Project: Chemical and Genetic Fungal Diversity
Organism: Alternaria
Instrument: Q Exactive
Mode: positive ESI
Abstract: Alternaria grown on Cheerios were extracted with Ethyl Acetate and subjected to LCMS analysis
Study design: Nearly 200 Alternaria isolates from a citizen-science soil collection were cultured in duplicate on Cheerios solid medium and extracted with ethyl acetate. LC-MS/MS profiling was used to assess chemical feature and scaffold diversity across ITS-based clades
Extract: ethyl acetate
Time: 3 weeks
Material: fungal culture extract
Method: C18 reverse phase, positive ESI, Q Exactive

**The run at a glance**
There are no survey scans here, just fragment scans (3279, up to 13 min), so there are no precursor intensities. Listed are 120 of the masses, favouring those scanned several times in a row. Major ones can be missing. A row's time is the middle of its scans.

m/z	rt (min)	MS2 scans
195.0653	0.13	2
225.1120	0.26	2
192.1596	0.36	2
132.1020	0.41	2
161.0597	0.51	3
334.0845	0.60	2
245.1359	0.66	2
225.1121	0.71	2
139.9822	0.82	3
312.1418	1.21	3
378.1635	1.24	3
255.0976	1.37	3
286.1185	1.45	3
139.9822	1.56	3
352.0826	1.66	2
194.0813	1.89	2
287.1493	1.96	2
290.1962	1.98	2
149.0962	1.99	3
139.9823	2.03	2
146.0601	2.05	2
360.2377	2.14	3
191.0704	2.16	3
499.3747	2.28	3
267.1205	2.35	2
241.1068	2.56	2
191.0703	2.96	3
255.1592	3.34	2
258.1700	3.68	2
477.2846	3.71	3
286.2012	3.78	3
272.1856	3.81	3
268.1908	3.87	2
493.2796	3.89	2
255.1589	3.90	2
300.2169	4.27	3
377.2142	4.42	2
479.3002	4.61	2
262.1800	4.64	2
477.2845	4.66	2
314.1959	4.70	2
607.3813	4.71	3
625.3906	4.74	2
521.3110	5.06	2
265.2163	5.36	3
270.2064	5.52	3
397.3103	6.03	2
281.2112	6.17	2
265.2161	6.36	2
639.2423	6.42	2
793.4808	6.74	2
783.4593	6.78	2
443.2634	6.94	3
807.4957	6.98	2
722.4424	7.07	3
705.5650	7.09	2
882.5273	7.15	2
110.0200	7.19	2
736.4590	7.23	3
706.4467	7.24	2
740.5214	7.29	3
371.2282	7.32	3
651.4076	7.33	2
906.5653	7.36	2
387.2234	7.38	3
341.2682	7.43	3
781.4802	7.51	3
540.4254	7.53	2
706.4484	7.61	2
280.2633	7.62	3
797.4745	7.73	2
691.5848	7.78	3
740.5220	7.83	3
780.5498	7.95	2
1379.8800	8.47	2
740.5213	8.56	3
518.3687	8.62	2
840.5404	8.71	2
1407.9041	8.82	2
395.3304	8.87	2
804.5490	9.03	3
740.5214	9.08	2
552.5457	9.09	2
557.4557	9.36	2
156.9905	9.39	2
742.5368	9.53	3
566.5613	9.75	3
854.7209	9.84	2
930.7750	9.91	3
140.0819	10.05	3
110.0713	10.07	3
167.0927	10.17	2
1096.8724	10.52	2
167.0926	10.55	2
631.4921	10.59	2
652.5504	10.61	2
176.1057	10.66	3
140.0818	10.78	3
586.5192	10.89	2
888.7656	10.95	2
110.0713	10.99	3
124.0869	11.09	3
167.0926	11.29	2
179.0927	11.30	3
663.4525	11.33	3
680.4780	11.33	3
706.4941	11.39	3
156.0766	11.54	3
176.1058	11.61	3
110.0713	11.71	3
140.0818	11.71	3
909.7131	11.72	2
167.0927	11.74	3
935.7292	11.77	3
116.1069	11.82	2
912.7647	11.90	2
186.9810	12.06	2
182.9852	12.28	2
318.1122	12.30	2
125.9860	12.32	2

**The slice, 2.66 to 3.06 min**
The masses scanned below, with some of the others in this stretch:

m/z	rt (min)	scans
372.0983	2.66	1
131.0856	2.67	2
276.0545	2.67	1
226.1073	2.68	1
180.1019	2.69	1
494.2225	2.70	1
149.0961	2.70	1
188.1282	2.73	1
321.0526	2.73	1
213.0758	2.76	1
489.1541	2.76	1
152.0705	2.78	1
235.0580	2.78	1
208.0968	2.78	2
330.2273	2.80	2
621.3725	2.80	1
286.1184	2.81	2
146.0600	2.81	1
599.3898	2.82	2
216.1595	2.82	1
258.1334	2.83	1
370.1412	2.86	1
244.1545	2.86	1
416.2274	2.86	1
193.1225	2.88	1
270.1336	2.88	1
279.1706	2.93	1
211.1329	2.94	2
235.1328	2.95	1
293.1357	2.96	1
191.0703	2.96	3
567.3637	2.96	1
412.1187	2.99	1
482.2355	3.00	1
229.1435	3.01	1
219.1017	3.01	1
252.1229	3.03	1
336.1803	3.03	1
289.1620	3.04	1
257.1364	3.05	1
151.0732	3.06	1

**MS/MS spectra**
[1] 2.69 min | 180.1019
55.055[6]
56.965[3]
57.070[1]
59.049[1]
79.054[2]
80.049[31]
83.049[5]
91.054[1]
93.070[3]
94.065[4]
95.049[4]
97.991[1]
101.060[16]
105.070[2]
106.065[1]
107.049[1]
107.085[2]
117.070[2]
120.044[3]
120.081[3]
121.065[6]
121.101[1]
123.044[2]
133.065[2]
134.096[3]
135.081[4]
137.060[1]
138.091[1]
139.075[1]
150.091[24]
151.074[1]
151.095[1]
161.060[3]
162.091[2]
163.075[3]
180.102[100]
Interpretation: Composition C10H14NO2+; not identified further.
Peaks:
  55.055 C4H7+
  79.054 C6H7+
  80.049 C5H6N+
  83.049 C5H7O+ (loss of C5H7NO)
  93.070 C7H9+ (loss of C3H5NO2)
  94.065 C6H8N+ (loss of C4H6O2)
  95.049 C6H7O+ (loss of C4H7NO)
  101.060 C5H9O2+ (loss of C5H5N)
  105.070 C8H9+ (loss of C2H5NO2)
  106.065 C7H8N+ (loss of C3H6O2)
  107.085 C8H11+ (loss of C2H3NO2)
  117.070 C9H9+ (loss of CH5NO2)
  120.044 C7H6NO+ (loss of C3H8O)
  120.081 C8H10N+ (loss of C2H4O2)
  121.065 C8H9O+ (loss of C2H5NO)
  123.044 C7H7O2+ (loss of C3H7N)
  133.065 C9H9O+ (loss of CH5NO)
  134.096 C9H12N+ (loss of CH2O2)
  135.081 C9H11O+ (loss of CH3NO)
  137.060 C8H9O2+ (loss of C2H5N)
  138.091 C8H12NO+ (loss of C2H2O)
  139.075 C8H11O2+ (loss of C2H3N)
  150.091 C9H12NO+ (loss of CH2O)
  162.091 C10H12NO+ (loss of H2O)
  163.075 C10H11O2+ (loss of NH3)
  180.102 precursor

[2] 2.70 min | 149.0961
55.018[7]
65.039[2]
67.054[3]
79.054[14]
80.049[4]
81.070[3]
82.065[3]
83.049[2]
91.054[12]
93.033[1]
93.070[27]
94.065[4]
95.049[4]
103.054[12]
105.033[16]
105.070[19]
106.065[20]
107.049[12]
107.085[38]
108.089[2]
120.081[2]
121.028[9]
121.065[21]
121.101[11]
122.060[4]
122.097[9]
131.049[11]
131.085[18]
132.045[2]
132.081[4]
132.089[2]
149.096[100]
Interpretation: Composition C10H13O+; not identified further.
Peaks:
  55.018 C3H3O+ (loss of C7H10)
  65.039 C5H5+ (loss of C5H8O)
  67.054 C5H7+ (loss of C5H6O)
  79.054 C6H7+ (loss of C4H6O)
  81.070 C6H9+ (loss of C4H4O)
  83.049 C5H7O+ (loss of C5H6)
  91.054 C7H7+ (loss of C3H6O)
  93.070 C7H9+ (loss of C3H4O)
  95.049 C6H7O+ (loss of C4H6)
  103.054 C8H7+ (loss of C2H6O)
  105.033 C7H5O+ (loss of C3H8)
  105.070 C8H9+ (loss of C2H4O)
  107.049 C7H7O+ (loss of C3H6)
  107.085 C8H11+ (loss of C2H2O)
  121.065 C8H9O+ (loss of C2H4)
  131.085 C10H11+ (loss of H2O)
  149.096 precursor

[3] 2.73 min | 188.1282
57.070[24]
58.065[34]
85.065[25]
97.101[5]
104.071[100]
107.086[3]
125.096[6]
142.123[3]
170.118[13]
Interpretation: C9H18NO3+; most likely C9H17NO3 as [M+H]+. No structure assigned. Likely class: Carboxylic acids and derivatives.
Peaks:
  57.070 C4H9+
  58.065 C3H8N+
  85.065 C5H9O+
  97.101 C7H13+ (loss of C2H5NO3)
  104.071 C4H10NO2+ (loss of C5H8O)
  125.096 C8H13O+ (loss of CH5NO2)
  170.118 C9H16NO2+ (loss of H2O)

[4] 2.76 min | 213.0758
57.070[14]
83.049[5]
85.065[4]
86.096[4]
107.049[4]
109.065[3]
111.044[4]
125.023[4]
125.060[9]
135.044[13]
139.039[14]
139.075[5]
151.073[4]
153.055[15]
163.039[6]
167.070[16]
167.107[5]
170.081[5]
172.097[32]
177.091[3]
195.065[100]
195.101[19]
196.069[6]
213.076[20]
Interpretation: C10H13O5+; most likely C10H12O5 as [M+H]+. No structure assigned. Likely class: Pyrans.
Peaks:
  57.070 C4H9+
  83.049 C5H7O+
  111.044 C6H7O2+
  125.060 C7H9O2+ (loss of C3H4O3)
  135.044 C8H7O2+ (loss of C2H6O3)
  139.039 C7H7O3+ (loss of C3H6O2)
  139.075 C8H11O2+ (loss of C2H2O3)
  153.055 C8H9O3+ (loss of C2H4O2)
  163.039 C9H7O3+
  167.070 C9H11O3+ (loss of CH2O2)
  195.065 C10H11O4+ (loss of H2O)
  213.076 precursor

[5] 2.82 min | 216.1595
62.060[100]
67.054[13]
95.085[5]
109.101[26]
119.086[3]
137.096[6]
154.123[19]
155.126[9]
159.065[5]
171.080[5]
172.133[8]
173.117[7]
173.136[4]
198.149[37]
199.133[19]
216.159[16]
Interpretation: C11H22NO3+; most likely C11H21NO3 as [M+H]+. No structure assigned. Likely class: Organonitrogen compounds.
Chance of each structure for C11H21NO3 [M+H]+:
  O=CCCCCCCCC(=O)NCCO (in silico), p=11%
  CC(=O)CCCCCCC(=O)NCCO (in silico), p=7%
  something else, p=82%
Peaks:
  62.060 C2H8NO+
  67.054 C5H7+
  95.085 C7H11+
  109.101 C8H13+
  137.096 C9H13O+
  154.123 C9H16NO+ (loss of C2H6O2)
  172.133 C9H18NO2+ (loss of C2H4O)
  173.117 C9H17O3+ (loss of C2H5N)
  198.149 C11H20NO2+ (loss of H2O)
  199.133 C11H19O3+ (loss of NH3)
  216.159 precursor

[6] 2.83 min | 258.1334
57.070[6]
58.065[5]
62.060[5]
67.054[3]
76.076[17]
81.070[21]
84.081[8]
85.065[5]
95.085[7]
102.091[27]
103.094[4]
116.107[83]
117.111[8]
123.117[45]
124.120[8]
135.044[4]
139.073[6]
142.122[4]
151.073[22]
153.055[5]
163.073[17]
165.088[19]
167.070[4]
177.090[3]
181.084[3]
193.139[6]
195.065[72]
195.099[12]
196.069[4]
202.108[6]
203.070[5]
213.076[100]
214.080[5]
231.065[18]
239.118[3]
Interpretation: Composition C12H20NO5+; not identified further.
Peaks:
  57.070 C4H9+
  81.070 C6H9+
  85.065 C5H9O+
  95.085 C7H11+
  123.117 C9H15+
  153.055 C8H9O3+
  167.070 C9H11O3+ (loss of C3H9NO2)
  195.065 C10H11O4+
  202.108 C9H16NO4+ (loss of C3H4O)
  213.076 C10H13O5+ (loss of C2H7N)

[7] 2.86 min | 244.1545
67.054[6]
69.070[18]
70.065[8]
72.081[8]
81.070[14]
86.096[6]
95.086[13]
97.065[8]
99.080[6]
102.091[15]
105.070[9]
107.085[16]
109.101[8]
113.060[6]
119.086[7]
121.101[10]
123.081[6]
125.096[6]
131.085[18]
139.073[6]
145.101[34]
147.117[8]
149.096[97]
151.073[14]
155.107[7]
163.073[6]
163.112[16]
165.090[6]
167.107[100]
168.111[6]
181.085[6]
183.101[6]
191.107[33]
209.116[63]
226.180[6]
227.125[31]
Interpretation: C12H22NO4+; most likely C12H18O4 as [M+NH4]+. No structure assigned.
Peaks:
  67.054 C5H7+
  69.070 C5H9+
  81.070 C6H9+
  95.086 C7H11+
  97.065 C6H9O+
  99.080 C6H11O+
  105.070 C8H9+
  107.085 C8H11+
  109.101 C8H13+
  113.060 C6H9O2+
  119.086 C9H11+
  123.081 C8H11O+
  125.096 C8H13O+
  131.085 C10H11+
  145.101 C11H13+
  147.117 C11H15+
  149.096 C10H13O+
  155.107 C9H15O2+ (loss of C3H7NO2)
  163.112 C11H15O+
  167.107 C10H15O2+ (loss of C2H7NO2)
  183.101 C10H15O3+ (loss of C2H7NO)
  191.107 C12H15O2+ (loss of 2 H2O + NH3)

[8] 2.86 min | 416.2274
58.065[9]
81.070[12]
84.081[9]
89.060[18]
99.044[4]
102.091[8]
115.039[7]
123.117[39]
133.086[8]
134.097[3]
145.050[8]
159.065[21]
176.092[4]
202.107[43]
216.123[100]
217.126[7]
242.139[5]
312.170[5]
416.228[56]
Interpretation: C20H34NO8+; most likely C20H33NO8 as [M+H]+. No structure assigned.
Peaks:
  58.065 C3H8N+
  81.070 C6H9+
  84.081 C5H10N+
  89.060 C4H9O2+
  99.044 C5H7O2+
  102.091 C5H12NO+
  115.039 C5H7O3+
  123.117 C9H15+
  133.086 C6H13O3+
  145.050 C6H9O4+
  159.065 C7H11O4+
  176.092 C7H14NO4+
  202.107 C9H16NO4+
  216.123 C10H18NO4+
  242.139 C12H20NO4+
  416.228 precursor

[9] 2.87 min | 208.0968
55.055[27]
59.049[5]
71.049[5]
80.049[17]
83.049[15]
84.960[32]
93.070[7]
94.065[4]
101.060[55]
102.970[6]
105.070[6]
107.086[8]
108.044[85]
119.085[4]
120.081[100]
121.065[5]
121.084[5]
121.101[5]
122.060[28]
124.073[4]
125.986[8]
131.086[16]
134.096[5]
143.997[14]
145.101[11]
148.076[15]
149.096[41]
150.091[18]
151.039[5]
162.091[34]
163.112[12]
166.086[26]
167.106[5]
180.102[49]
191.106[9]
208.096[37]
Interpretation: Composition C11H14NO3+; not identified further.
Peaks:
  55.055 C4H7+
  59.049 C3H7O+
  71.049 C4H7O+
  80.049 C5H6N+
  83.049 C5H7O+
  93.070 C7H9+
  94.065 C6H8N+
  101.060 C5H9O2+
  105.070 C8H9+
  107.086 C8H11+
  108.044 C6H6NO+
  119.085 C9H11+ (loss of C2H3NO3)
  120.081 C8H10N+ (loss of C3H4O3)
  121.065 C8H9O+ (loss of C3H5NO2)
  122.060 C7H8NO+ (loss of C4H6O2)
  131.086 C10H11+ (loss of CH3NO3)
  134.096 C9H12N+ (loss of C2H2O3)
  148.076 C9H10NO+ (loss of C2H4O2)
  149.096 C10H13O+ (loss of CHNO2)
  150.091 C9H12NO+ (loss of C2H2O2)
  151.039 C8H7O3+ (loss of C3H7N)
  162.091 C10H12NO+ (loss of CH2O2)
  166.086 C9H12NO2+ (loss of C2H2O)
  180.102 C10H14NO2+ (loss of CO)
  208.096 precursor

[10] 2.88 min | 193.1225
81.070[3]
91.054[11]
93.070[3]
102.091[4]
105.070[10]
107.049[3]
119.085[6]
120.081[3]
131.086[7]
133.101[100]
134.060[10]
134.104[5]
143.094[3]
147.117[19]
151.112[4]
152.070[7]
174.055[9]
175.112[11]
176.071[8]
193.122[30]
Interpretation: Composition C12H17O2+; not identified further.
Peaks:
  91.054 C7H7+
  105.070 C8H9+ (loss of C4H8O2)
  119.085 C9H11+ (loss of C3H6O2)
  131.086 C10H11+ (loss of C2H6O2)
  133.101 C10H13+ (loss of C2H4O2)
  147.117 C11H15+ (loss of CH2O2)
  175.112 C12H15O+ (loss of H2O)
  193.122 precursor

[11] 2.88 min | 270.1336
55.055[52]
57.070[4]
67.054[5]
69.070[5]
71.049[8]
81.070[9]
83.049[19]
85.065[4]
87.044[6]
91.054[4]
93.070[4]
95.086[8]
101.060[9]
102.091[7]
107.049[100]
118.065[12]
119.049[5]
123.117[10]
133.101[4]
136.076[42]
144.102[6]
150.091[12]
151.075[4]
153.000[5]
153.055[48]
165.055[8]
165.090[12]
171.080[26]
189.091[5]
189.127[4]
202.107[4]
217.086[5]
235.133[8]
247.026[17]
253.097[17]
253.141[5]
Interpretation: Composition C13H20NO5+; not identified further.
Peaks:
  55.055 C4H7+
  57.070 C4H9+
  67.054 C5H7+
  69.070 C5H9+
  71.049 C4H7O+
  81.070 C6H9+
  83.049 C5H7O+
  85.065 C5H9O+
  87.044 C4H7O2+
  91.054 C7H7+
  93.070 C7H9+
  95.086 C7H11+
  101.060 C5H9O2+
  107.049 C7H7O+
  119.049 C8H7O+
  123.117 C9H15+
  133.101 C10H13+
  150.091 C9H12NO+
  151.075 C9H11O2+
  153.055 C8H9O3+
  165.055 C9H9O3+
  165.090 C10H13O2+
  171.080 C12H11O+
  189.091 C12H13O2+
  217.086 C13H13O3+ (loss of 2 H2O + NH3)

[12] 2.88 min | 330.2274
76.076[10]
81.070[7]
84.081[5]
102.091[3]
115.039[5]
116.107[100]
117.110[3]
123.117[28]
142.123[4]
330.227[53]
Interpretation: C17H32NO5+; most likely C17H31NO5 as [M+H]+. No structure assigned. Likely class: Fatty Acyls.
Chance of each structure for C17H31NO5 [M+H]+:
  COCCN1C(C)(C)CC(OC(=O)CCCC(=O)O)CC1(C)C (in silico), p=9%
  COCCN1C(C)(C)CC(OC(=O)CCC(=O)OC)CC1(C)C (in silico), p=6%
  something else, p=85%
Peaks:
  76.076 C3H10NO+
  81.070 C6H9+
  84.081 C5H10N+
  115.039 C5H7O3+
  116.107 C6H14NO+
  123.117 C9H15+
  142.123 C8H16NO+
  330.227 precursor

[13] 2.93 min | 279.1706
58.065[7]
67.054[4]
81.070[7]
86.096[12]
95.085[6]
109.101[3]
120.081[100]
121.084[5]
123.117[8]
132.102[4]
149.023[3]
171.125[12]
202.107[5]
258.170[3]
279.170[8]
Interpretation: C15H23N2O3+; most likely C15H22N2O3 as [M+H]+. No structure assigned. Likely class: Carboxylic acids and derivatives.
Peaks:
  58.065 C3H8N+
  67.054 C5H7+
  81.070 C6H9+
  86.096 C5H12N+
  95.085 C7H11+
  120.081 C8H10N+
  123.117 C9H15+
  279.170 precursor

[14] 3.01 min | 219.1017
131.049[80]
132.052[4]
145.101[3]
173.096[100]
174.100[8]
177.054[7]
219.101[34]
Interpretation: Composition C13H15O3+; not identified further.
Peaks:
  131.049 C9H7O+ (loss of C4H8O2)
  173.096 C12H13O+ (loss of CH2O2)
  177.054 C10H9O3+ (loss of C3H6)
  219.101 precursor

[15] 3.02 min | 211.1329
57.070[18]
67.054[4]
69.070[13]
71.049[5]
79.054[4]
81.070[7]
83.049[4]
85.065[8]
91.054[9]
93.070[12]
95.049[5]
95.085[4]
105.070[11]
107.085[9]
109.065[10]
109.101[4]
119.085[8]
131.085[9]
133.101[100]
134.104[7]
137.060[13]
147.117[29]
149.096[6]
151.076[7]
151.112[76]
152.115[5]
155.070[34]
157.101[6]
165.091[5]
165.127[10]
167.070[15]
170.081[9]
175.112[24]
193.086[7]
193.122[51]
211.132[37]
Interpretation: Jasmonic acid, C12H18O3, [M+H]+, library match (level 2). SMILES C(C=CCC)C1C(=O)CCC1CC(=O)O. Belongs to Fatty Acyls.
Peaks:
  57.070 C4H9+ (*C=CCC)
  67.054 C5H7+
  69.070 C5H9+ (*CC=CCC)
  71.049 C4H7O+
  79.054 C6H7+
  81.070 C6H9+
  83.049 C5H7O+
  85.065 C5H9O+
  91.054 C7H7+
  93.070 C7H9+
  95.049 C6H7O+
  95.085 C7H11+
  105.070 C8H9+
  107.085 C8H11+
  109.065 C7H9O+
  109.101 C8H13+
  119.085 C9H11+ (loss of C3H8O3)
  131.085 C10H11+
  133.101 C10H13+ (loss of C2H6O3)
  137.060 C8H9O2+ (loss of C4H10O)
  147.117 C11H15+ (loss of CH2O2 + H2O)
  149.096 C10H13O+ (loss of C2H6O2)
  151.076 C9H11O2+ (loss of C3H8O)
  151.112 C10H15O+ (*C1CCC(=O)C1CC=CCC)
  155.070 C8H11O3+ (*CC1C(=O)CCC1CC(=O)O)
  157.101 C12H13+ (loss of 3 H2O)
  165.127 C11H17O+ (loss of CH2O2)
  175.112 C12H15O+ (loss of 2 H2O)
  193.122 C12H17O2+ (loss of H2O)
  211.132 precursor

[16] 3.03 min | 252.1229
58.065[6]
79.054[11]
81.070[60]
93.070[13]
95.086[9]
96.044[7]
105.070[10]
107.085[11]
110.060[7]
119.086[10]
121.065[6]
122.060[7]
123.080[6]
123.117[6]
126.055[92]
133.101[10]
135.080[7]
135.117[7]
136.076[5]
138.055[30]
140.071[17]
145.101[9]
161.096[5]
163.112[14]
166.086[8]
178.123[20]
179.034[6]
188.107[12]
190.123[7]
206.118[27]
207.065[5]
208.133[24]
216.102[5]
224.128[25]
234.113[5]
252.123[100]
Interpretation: Composition C13H18NO4+; not identified further.
Peaks:
  58.065 C3H8N+
  79.054 C6H7+
  81.070 C6H9+
  93.070 C7H9+
  95.086 C7H11+
  96.044 C5H6NO+
  105.070 C8H9+
  107.085 C8H11+
  110.060 C6H8NO+
  119.086 C9H11+
  121.065 C8H9O+
  122.060 C7H8NO+
  123.080 C8H11O+
  123.117 C9H15+
  126.055 C6H8NO2+
  133.101 C10H13+
  135.080 C9H11O+
  135.117 C10H15+
  136.076 C8H10NO+
  138.055 C7H8NO2+
  140.071 C7H10NO2+
  145.101 C11H13+
  161.096 C11H13O+ (loss of C2H5NO3)
  163.112 C11H15O+ (loss of C2H3NO3)
  166.086 C9H12NO2+ (loss of C4H6O2)
  178.123 C11H16NO+ (loss of C2H2O3)
  179.034 C9H7O4+ (loss of C4H11N)
  188.107 C12H14NO+ (loss of CH2O2 + H2O)
  190.123 C12H16NO+ (loss of CH2O3)
  206.118 C12H16NO2+ (loss of CH2O2)
  207.065 C11H11O4+ (loss of C2H7N)
  208.133 C12H18NO2+ (loss of CO2)
  216.102 C13H14NO2+ (loss of 2 H2O)
  224.128 C12H18NO3+ (loss of CO)
  234.113 C13H16NO3+ (loss of H2O)
  252.123 precursor

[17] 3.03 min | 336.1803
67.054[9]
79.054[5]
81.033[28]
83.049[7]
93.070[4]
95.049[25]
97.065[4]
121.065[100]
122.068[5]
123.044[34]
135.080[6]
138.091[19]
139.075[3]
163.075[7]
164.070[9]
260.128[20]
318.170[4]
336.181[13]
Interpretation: C18H26NO5+; most likely C18H25NO5 as [M+H]+. No structure assigned. Likely class: Phenols.
Peaks:
  67.054 C5H7+
  79.054 C6H7+
  81.033 C5H5O+
  83.049 C5H7O+
  95.049 C6H7O+
  121.065 C8H9O+
  123.044 C7H7O2+
  135.080 C9H11O+
  138.091 C8H12NO+
  163.075 C10H11O2+
  164.070 C9H10NO2+
  260.128 C15H18NO3+ (loss of C3H8O2)
  318.170 C18H24NO4+ (loss of H2O)
  336.181 precursor

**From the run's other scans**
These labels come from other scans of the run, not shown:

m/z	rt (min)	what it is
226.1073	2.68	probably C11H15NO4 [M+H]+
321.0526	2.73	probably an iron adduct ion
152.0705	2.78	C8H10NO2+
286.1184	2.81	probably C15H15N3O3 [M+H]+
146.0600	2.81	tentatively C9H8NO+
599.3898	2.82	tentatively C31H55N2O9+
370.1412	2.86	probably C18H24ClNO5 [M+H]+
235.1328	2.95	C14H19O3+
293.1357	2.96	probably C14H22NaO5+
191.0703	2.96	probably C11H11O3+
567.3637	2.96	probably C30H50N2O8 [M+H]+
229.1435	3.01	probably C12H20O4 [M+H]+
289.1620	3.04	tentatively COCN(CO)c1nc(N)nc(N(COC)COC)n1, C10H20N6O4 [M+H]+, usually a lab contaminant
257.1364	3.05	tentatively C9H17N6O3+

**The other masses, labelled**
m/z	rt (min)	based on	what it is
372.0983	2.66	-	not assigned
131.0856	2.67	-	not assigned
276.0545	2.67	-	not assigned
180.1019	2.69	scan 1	C10H14NO2+
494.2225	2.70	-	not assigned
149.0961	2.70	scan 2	C10H13O+
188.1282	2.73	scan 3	probably C9H17NO3 [M+H]+
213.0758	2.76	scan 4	probably C10H12O5 [M+H]+
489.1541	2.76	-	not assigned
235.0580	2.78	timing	probably [M+Na]+ of the molecule that gives 213.0758 (C10H12O5)
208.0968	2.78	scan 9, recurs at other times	C11H14NO3+ (perhaps background, or a peak's tail)
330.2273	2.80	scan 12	probably C17H31NO5 [M+H]+
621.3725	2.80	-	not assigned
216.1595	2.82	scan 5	probably C11H21NO3 [M+H]+
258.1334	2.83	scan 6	C12H20NO5+
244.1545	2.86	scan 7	probably C12H18O4 [M+NH4]+
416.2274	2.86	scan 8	probably C20H33NO8 [M+H]+
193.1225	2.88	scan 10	C12H17O2+
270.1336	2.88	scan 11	C13H20NO5+
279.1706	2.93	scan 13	probably C15H22N2O3 [M+H]+
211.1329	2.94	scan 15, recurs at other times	putatively Jasmonic acid, C12H18O3 [M+H]+ (perhaps background, or a peak's tail)
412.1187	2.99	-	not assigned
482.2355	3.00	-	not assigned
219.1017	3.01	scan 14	C13H15O3+
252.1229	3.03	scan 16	C13H18NO4+
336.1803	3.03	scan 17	probably C18H25NO5 [M+H]+
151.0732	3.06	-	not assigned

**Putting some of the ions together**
- At 2.76 min, 2 masses probably come from one molecule, C10H12O5: 213.0758 [M+H]+ and 235.0580 [M+Na]+.